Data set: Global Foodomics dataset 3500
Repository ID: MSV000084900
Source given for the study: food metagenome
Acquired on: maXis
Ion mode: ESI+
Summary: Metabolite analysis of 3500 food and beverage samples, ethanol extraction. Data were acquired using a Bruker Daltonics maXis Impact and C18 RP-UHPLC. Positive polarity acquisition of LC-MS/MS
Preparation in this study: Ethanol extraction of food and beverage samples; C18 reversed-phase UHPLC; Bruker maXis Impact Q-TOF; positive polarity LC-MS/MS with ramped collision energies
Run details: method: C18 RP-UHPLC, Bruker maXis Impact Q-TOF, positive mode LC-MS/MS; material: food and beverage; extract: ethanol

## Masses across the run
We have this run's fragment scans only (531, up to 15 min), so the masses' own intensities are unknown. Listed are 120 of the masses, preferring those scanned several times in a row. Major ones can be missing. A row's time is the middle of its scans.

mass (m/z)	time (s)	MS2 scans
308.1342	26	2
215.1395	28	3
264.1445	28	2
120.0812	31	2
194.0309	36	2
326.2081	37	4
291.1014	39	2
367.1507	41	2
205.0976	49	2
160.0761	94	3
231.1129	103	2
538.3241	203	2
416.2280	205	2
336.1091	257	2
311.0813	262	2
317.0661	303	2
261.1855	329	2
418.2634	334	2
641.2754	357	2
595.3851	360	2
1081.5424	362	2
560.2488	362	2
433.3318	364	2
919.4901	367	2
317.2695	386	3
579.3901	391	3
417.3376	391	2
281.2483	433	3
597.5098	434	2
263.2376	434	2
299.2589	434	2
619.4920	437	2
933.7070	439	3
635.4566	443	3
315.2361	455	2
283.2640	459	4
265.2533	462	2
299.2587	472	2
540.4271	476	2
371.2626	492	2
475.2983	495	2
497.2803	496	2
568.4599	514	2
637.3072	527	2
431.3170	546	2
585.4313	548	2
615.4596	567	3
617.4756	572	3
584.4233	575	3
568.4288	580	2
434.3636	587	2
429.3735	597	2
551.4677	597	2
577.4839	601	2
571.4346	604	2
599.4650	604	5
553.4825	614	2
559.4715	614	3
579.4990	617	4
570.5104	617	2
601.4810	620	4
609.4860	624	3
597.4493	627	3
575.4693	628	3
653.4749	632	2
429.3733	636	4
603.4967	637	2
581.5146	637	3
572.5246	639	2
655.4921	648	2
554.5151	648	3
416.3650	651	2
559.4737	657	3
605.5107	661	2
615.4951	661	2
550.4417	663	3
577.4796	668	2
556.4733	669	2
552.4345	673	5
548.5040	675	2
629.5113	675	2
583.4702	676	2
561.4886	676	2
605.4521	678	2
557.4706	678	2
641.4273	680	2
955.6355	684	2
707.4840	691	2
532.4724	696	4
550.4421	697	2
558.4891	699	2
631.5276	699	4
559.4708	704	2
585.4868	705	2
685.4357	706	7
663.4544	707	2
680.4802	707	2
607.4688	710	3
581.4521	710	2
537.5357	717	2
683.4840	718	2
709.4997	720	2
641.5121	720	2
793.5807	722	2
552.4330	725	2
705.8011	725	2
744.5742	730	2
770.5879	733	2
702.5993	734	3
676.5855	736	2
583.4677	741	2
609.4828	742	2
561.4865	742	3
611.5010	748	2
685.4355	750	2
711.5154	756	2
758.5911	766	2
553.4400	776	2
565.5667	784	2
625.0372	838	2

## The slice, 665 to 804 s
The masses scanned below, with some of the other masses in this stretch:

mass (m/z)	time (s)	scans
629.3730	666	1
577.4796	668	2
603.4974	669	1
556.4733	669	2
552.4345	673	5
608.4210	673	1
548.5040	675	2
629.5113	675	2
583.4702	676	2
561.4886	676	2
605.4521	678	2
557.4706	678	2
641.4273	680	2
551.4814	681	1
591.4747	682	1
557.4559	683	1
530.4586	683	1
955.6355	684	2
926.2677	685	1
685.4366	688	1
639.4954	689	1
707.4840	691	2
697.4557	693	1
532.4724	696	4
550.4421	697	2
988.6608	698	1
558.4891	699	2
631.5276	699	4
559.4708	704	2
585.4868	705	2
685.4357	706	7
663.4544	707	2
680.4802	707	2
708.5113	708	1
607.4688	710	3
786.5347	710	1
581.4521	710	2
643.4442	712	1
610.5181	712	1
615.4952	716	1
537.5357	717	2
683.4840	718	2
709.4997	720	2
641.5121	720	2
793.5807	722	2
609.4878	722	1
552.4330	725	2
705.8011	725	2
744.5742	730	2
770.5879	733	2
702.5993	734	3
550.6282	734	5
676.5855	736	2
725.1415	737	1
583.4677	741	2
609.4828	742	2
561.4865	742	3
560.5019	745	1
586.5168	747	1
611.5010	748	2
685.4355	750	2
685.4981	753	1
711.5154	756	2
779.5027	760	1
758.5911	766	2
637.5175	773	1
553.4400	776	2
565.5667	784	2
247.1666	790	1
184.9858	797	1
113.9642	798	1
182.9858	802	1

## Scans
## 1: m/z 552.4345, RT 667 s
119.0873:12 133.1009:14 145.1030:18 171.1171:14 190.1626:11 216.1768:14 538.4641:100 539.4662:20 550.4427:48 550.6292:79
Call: Small ions: 171.1171 C13H15+. Formula: undetermined. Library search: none.

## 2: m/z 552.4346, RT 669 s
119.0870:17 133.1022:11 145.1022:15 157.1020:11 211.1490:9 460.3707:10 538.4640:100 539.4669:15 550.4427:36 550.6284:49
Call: Small ions: 157.1020 C12H13+, 145.1022 C11H13+, 133.1022 C10H13+. Formula: undetermined. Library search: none.

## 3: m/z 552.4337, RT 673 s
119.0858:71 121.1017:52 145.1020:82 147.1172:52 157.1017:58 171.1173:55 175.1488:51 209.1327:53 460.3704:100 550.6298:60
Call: Small ions: 171.1173 C13H15+, 157.1017 C12H13+, 147.1172 C11H15+, 145.1020 C11H13+, 121.1017 C9H13+, 119.0858 C9H11+. Formula: undetermined. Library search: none.

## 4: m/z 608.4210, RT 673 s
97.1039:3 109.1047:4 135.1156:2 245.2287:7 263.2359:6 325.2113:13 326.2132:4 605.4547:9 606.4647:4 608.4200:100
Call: Ion formula probably C36H60NNaO3P+. This ion alone may not settle the call.

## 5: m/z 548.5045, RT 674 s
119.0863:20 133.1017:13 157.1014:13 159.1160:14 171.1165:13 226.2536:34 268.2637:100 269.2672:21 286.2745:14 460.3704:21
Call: Ranked ion formulas (unconfirmed): C35H66NO3+ 0.68. Top candidate: [M+H]+ of C35H65NO3. Assuming C35H66NO3+: assigned ions: 286.2745 C17H36NO2+, 268.2637 C17H34NO+, 226.2536 C15H32N+, 171.1165 C13H15+, 157.1014 C12H13+, 133.1017 C10H13+, 119.0863 C9H11+. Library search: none.

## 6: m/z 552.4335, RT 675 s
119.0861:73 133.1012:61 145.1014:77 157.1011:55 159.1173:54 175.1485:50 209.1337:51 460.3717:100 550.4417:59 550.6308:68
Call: Small ions: 159.1173 C12H15+, 145.1014 C11H13+, 133.1012 C10H13+, 119.0861 C9H11+. Formula: undetermined. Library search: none.

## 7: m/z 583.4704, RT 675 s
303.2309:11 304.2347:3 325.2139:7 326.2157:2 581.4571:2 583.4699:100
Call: Ion formula probably C36H64NaO4+.
Peaks: m/z 303.2309 C18H32NaO2+; m/z 325.2139 C20H30NaO2+; m/z 583.4699 C36H64NaO4+ (precursor)

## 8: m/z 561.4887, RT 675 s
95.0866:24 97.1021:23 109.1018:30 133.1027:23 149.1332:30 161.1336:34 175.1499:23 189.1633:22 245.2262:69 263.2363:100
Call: Ion formula C36H65O4+; adduct and structure open. Likely class: Fatty Acyls.
Peaks: m/z 95.0866 C7H11+; m/z 97.1021 C7H13+; m/z 109.1018 C8H13+; m/z 133.1027 C10H13+; m/z 149.1332 C11H17+; m/z 161.1336 C12H17+

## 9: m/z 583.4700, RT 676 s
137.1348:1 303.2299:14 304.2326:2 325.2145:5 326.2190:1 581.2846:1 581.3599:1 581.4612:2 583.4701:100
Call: Ion formula C36H64NaO4+; adduct and structure open. This ion alone may not settle the call.
Peaks: m/z 303.2299 C18H32NaO2+; m/z 325.2145 C20H30NaO2+; m/z 583.4701 C36H64NaO4+ (precursor)

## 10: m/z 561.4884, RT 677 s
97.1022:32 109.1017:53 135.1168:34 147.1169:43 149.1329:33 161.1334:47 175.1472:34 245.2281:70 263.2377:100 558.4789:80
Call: Ion formula C36H65O4+; adduct and structure open.
Peaks: m/z 97.1022 C7H13+; m/z 109.1017 C8H13+; m/z 135.1168 C10H15+; m/z 147.1169 C11H15+; m/z 149.1329 C11H17+; m/z 161.1334 C12H17+; m/z 245.2281 C18H29+; m/z 263.2377 C18H31O+

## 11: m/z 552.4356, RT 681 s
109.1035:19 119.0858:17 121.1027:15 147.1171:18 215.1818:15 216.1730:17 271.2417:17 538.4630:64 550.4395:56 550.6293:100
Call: Small ions: 147.1171 C11H15+, 119.0858 C9H11+. Formula: undetermined. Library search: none.

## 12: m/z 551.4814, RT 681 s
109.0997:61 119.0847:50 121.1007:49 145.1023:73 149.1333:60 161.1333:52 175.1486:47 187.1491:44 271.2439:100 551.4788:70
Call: Ion formula probably C36H64NaO2+. This ion alone may not settle the call.
Peaks: m/z 121.1007 C9H13+; m/z 145.1023 C11H13+; m/z 149.1333 C11H17+; m/z 161.1333 C12H17+; m/z 175.1486 C13H19+; m/z 187.1491 C14H19+; m/z 271.2439 C20H31+; m/z 551.4788 C36H64NaO2+ (precursor)

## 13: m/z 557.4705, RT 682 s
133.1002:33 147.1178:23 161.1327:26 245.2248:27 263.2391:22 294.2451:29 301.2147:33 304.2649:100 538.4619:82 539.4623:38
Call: Small ions: 161.1327 C12H17+, 147.1178 C11H15+. Formula: undetermined. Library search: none.

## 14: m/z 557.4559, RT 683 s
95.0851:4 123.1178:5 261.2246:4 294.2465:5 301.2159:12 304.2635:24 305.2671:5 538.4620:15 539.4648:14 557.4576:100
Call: Small ions: 123.1178 C9H15+. Formula: undetermined. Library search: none.

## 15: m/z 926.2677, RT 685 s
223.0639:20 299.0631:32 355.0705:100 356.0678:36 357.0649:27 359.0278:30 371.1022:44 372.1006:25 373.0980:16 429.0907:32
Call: Likely siloxane background ion.

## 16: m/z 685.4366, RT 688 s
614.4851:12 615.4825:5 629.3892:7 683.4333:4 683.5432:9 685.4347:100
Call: Ion formula C42H63NaO4P+; adduct and structure open. This ion alone may not settle the call.

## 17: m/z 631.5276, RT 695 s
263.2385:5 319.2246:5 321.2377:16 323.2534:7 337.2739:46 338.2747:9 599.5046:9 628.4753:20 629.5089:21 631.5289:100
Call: Ion formula probably C38H72NaO5+. This ion alone may not settle the call.

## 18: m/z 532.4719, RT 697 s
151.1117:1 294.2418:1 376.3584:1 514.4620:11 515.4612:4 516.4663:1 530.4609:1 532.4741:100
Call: Likely formula C32H63NO3 ([M+Na]+, ion C32H63NNaO3+). Likely class: Sphingolipids.
Peaks: m/z 151.1117 C10H15O+; m/z 294.2418 C16H33NNaO2+; m/z 376.3584 C25H46NO+; m/z 514.4620 C32H61NNaO2+ loss of H2O; m/z 532.4741 C32H63NNaO3+ (precursor)

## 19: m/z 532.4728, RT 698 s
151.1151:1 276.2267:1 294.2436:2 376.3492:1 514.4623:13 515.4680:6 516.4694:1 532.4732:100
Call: Likely formula C32H63NO3 ([M+Na]+, ion C32H63NNaO3+).
Peaks: m/z 294.2436 C18H32NO2+; m/z 514.4623 C32H61NNaO2+ loss of H2O; m/z 532.4732 C32H63NNaO3+ (precursor)

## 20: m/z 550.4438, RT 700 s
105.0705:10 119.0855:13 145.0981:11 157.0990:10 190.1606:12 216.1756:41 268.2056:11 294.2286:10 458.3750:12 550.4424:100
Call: Small ions: 145.0981 C6H13N2O2+, 119.0855 C9H11+, 105.0705 C8H9+. Formula: undetermined. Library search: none.

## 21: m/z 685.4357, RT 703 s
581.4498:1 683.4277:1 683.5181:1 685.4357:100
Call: Ion formula C42H63NaO4P+; adduct and structure open. This ion alone may not settle the call.

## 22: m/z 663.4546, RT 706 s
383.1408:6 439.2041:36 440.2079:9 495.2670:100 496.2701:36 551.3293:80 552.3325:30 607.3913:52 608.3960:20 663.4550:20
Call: Tris(2,4-di-tert-butylphenyl)phosphate, C42H63O4P, [M+H]+, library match (level 2). SMILES CC(C)(C)c1ccc(OP(=O)(Oc2ccc(C(C)(C)C)cc2C(C)(C)C)Oc2ccc(C(C)(C)C)cc2C(C)(C)C)c(C(C)(C)C)c1.
Peaks: m/z 383.1408 C22H24O4P+; m/z 439.2041 C26H32O4P+; m/z 495.2670 C30H40O4P+; m/z 551.3293 C34H48O4P+; m/z 607.3913 C38H56O4P+ loss of C4H8; m/z 663.4550 C42H64O4P+ (precursor)

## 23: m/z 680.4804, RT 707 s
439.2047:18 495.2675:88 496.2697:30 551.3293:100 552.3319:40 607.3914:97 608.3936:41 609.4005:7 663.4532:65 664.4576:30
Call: Appears at about the same time as scan 22, and together they fit one molecule, C42H63O4P, as [M+H]+ there and [M+NH4]+ here. [M+NH4]+ of C42H63O4P, probably Tris(2,4-di-tert-butylphenyl)phosphate, CC(C)(C)c1ccc(OP(=O)(Oc2ccc(C(C)(C)C)cc2C(C)(C)C)Oc2ccc(C(C)(C)C)cc2C(C)(C)C)c(C(C)(C)C)c1. Likely class: Organic phosphoric acids and derivatives.
Chance of each structure for C42H63O4P [M+NH4]+: 0.80 Tris(2,4-di-tert-butylphenyl)phosphate, CC(C)(C)c1ccc(OP(=O)(Oc2ccc(C(C)(C)C)cc2C(C)(C)C)Oc2ccc(C(C)(C)C)cc2C(C)(C)C)c(C(C)(C)C)c1; 0.20 none of these
Peaks: m/z 439.2047 C26H32O4P+; m/z 495.2675 C30H40O4P+; m/z 551.3293 C34H48O4P+; m/z 607.3914 C38H56O4P+ loss of C4H11N

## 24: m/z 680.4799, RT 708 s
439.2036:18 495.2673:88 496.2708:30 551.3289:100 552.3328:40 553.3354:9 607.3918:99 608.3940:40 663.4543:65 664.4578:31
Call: Elutes with scan 22, and the two masses fit one molecule, C42H63O4P, as [M+H]+ there and [M+NH4]+ here. [M+NH4]+ of C42H63O4P, probably Tris(2,4-di-tert-butylphenyl)phosphate, CC(C)(C)c1ccc(OP(=O)(Oc2ccc(C(C)(C)C)cc2C(C)(C)C)Oc2ccc(C(C)(C)C)cc2C(C)(C)C)c(C(C)(C)C)c1. Likely class: Organic phosphoric acids and derivatives.
Chance of each structure for C42H63O4P [M+NH4]+: 0.75 Tris(2,4-di-tert-butylphenyl)phosphate, CC(C)(C)c1ccc(OP(=O)(Oc2ccc(C(C)(C)C)cc2C(C)(C)C)Oc2ccc(C(C)(C)C)cc2C(C)(C)C)c(C(C)(C)C)c1; 0.25 none of these
Peaks: m/z 439.2036 C26H32O4P+; m/z 495.2673 C30H40O4P+; m/z 551.3289 C34H48O4P+; m/z 607.3918 C38H56O4P+ loss of C4H11N; m/z 663.4543 C42H64O4P+ loss of NH3

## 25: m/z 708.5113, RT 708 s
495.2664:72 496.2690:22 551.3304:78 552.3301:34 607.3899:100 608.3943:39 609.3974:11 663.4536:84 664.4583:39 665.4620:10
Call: Mass differences fit C2H7N to 663.4536. Ranked ion formulas (unconfirmed): C46H66N3O3+ 0.13. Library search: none.

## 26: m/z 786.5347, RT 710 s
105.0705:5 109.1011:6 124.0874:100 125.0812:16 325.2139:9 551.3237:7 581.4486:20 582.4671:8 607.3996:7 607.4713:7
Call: Small ions: 124.0874 C6H10N3+, 109.1011 C8H13+, 105.0705 C8H9+. Formula: undetermined. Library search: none.

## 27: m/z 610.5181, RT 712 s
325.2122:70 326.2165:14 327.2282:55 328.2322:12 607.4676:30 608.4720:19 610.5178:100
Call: Ion formula C38H69NNaO3+; adduct and structure open. This ion alone may not settle the call.

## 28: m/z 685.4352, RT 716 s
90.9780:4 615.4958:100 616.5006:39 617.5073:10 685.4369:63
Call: Appears at about the same time as scan 22, and the two masses fit one molecule, C42H63O4P, as [M+H]+ there and [M+Na]+ here. The ion is then C42H63NaO4P+.

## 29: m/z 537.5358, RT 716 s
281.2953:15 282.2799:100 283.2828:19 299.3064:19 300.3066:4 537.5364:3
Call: Tentatively N-[2-(hexadecanoylamino)ethyl]hexadecanamide, CCCCCCCCCCCCCCCC(=O)NCCNC(=O)CCCCCCCCCCCCCCC or a related isomer (C34H68N2O2, [M+H]+). Likely class: Fatty Acyls.
Peaks: m/z 281.2953 C18H37N2+; m/z 282.2799 C18H36NO+; m/z 299.3064 C18H39N2O+; m/z 537.5364 C34H69N2O2+ (precursor)

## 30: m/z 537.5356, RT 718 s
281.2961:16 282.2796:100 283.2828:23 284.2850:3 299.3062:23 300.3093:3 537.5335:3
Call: Tentatively N-[2-(hexadecanoylamino)ethyl]hexadecanamide, CCCCCCCCCCCCCCCC(=O)NCCNC(=O)CCCCCCCCCCCCCCC or a related isomer (C34H68N2O2, [M+H]+). Likely class: Fatty Acyls.
Peaks: m/z 281.2961 C18H37N2+; m/z 282.2796 C18H36NO+; m/z 299.3062 C18H39N2O+; m/z 537.5335 C34H69N2O2+ (precursor)

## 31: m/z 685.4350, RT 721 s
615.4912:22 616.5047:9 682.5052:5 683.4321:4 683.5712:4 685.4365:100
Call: This mass peaks at the same time as that of scan 22, and together they fit one molecule, C42H63O4P, as [M+H]+ there and [M+Na]+ here. So this ion is probably C42H63NaO4P+.

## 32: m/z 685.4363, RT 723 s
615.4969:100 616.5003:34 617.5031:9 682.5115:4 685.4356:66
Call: This mass peaks at the same time as that of scan 22, and together they fit one molecule, C42H63O4P, as [M+H]+ there and [M+Na]+ here. So this ion is probably C42H63NaO4P+.

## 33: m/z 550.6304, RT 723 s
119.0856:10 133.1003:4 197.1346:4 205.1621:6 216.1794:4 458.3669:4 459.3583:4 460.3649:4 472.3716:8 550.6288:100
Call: Ion formula probably C38H80N+.

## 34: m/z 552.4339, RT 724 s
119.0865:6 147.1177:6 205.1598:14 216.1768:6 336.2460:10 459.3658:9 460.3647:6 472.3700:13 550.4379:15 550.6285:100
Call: Small ions: 147.1177 C11H15+, 119.0865 C9H11+. Formula: undetermined. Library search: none.

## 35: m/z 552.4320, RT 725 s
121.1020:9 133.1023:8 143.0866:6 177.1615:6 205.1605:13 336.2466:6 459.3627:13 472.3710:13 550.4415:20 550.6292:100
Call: Small ions: 143.0866 C11H11+, 133.1023 C10H13+, 121.1020 C9H13+. Formula: undetermined. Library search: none.

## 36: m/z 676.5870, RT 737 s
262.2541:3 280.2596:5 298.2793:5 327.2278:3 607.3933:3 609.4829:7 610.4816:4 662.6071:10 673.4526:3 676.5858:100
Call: Ion formula C40H79NNaO5+; adduct and structure open. This ion alone may not settle the call.

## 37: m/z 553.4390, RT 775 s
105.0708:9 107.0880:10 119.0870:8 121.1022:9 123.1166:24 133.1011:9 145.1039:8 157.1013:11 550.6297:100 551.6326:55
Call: Small ions: 157.1013 C12H13+, 133.1011 C10H13+, 121.1022 C9H13+, 105.0708 C8H9+. Formula: undetermined. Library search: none.

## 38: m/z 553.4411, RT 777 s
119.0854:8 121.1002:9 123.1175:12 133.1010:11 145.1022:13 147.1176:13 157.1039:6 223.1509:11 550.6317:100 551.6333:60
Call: Small ions: 147.1176 C11H15+, 145.1022 C11H13+, 123.1175 C9H15+, 119.0854 C9H11+. Formula: undetermined. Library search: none.

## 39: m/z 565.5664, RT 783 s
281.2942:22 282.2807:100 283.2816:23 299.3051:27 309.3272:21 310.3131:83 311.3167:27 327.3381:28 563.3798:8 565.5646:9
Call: Ion formula probably C36H73N2O2+. This spectrum alone may not be enough to confirm it.

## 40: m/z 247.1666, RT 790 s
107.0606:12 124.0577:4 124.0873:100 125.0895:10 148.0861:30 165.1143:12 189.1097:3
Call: Ion formula probably C12H19N6+.
Peaks: m/z 107.0606 C6H7N2+; m/z 124.0873 C6H10N3+; m/z 165.1143 C8H13N4+ loss of C4H6N2

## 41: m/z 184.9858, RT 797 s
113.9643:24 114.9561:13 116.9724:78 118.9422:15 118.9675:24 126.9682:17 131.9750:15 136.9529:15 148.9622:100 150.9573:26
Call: Likely inorganic or metal-containing ion.

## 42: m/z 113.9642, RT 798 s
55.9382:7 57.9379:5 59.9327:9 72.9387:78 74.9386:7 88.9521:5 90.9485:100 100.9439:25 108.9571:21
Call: Likely inorganic or metal-containing ion.

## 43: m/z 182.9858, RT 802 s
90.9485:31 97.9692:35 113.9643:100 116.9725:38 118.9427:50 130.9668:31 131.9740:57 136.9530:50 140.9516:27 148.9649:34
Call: Likely inorganic or metal-containing ion.

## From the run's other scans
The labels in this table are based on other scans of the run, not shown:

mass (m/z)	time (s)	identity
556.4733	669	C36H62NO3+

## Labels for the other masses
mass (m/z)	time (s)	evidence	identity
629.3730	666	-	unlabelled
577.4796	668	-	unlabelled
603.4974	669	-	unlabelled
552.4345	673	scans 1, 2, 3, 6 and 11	unlabelled
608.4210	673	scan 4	tentatively C36H60NNaO3P+
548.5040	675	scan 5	unlabelled
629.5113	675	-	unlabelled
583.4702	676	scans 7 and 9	tentatively C36H64NaO4+
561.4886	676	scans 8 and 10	C36H65O4+
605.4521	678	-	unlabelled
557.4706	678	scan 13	unlabelled
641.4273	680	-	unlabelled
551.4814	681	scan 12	tentatively C36H64NaO2+
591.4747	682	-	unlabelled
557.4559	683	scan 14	unlabelled
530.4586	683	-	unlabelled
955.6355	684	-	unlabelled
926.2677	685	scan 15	probably a siloxane background ion
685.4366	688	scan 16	probably C42H63NaO4P+
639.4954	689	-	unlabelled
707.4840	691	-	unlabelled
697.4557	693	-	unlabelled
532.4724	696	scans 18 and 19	probably C32H63NO3 [M+Na]+
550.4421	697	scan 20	unlabelled
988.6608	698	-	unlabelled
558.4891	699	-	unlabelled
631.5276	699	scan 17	tentatively C38H72NaO5+
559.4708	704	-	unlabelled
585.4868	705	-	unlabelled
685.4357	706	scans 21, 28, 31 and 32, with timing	probably [M+Na]+ of the molecule that gives 663.4544 (putatively Tris(2,4-di-tert-butylphenyl)phosphate), usually a lab contaminant
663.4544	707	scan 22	putatively Tris(2,4-di-tert-butylphenyl)phosphate, C42H63O4P [M+H]+, usually a lab contaminant
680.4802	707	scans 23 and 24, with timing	probably [M+NH4]+ of the molecule that gives 663.4544 (putatively Tris(2,4-di-tert-butylphenyl)phosphate), usually a lab contaminant
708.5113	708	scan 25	unlabelled
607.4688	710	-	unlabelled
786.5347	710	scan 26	unlabelled
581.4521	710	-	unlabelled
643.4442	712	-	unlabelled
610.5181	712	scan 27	probably C38H69NNaO3+
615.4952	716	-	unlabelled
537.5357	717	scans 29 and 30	tentatively N-[2-(hexadecanoylamino)ethyl]hexadecanamide or an isomer, C34H68N2O2 [M+H]+, usually a lab contaminant
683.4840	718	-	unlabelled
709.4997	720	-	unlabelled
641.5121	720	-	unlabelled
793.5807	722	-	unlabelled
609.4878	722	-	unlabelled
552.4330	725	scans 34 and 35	unlabelled
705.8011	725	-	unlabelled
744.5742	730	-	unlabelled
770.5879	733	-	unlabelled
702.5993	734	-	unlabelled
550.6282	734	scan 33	tentatively C38H80N+
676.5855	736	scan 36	probably C40H79NNaO5+
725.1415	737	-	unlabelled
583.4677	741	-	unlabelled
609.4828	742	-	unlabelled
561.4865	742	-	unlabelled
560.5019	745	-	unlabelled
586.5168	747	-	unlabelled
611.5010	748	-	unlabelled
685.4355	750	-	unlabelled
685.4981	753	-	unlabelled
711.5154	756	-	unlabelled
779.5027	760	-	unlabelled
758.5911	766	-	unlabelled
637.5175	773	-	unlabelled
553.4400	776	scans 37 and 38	unlabelled
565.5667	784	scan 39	tentatively C36H73N2O2+
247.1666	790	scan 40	tentatively C12H19N6+
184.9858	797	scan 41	probably an inorganic or metal-containing ion
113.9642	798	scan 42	probably an inorganic or metal-containing ion
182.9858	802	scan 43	probably an inorganic or metal-containing ion

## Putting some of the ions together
- At 707 s, 3 masses probably come from one molecule, putatively Tris(2,4-di-tert-butylphenyl)phosphate (C42H63O4P), usually a lab contaminant: 663.4544 [M+H]+, 685.4357 [M+Na]+ and 680.4802 [M+NH4]+.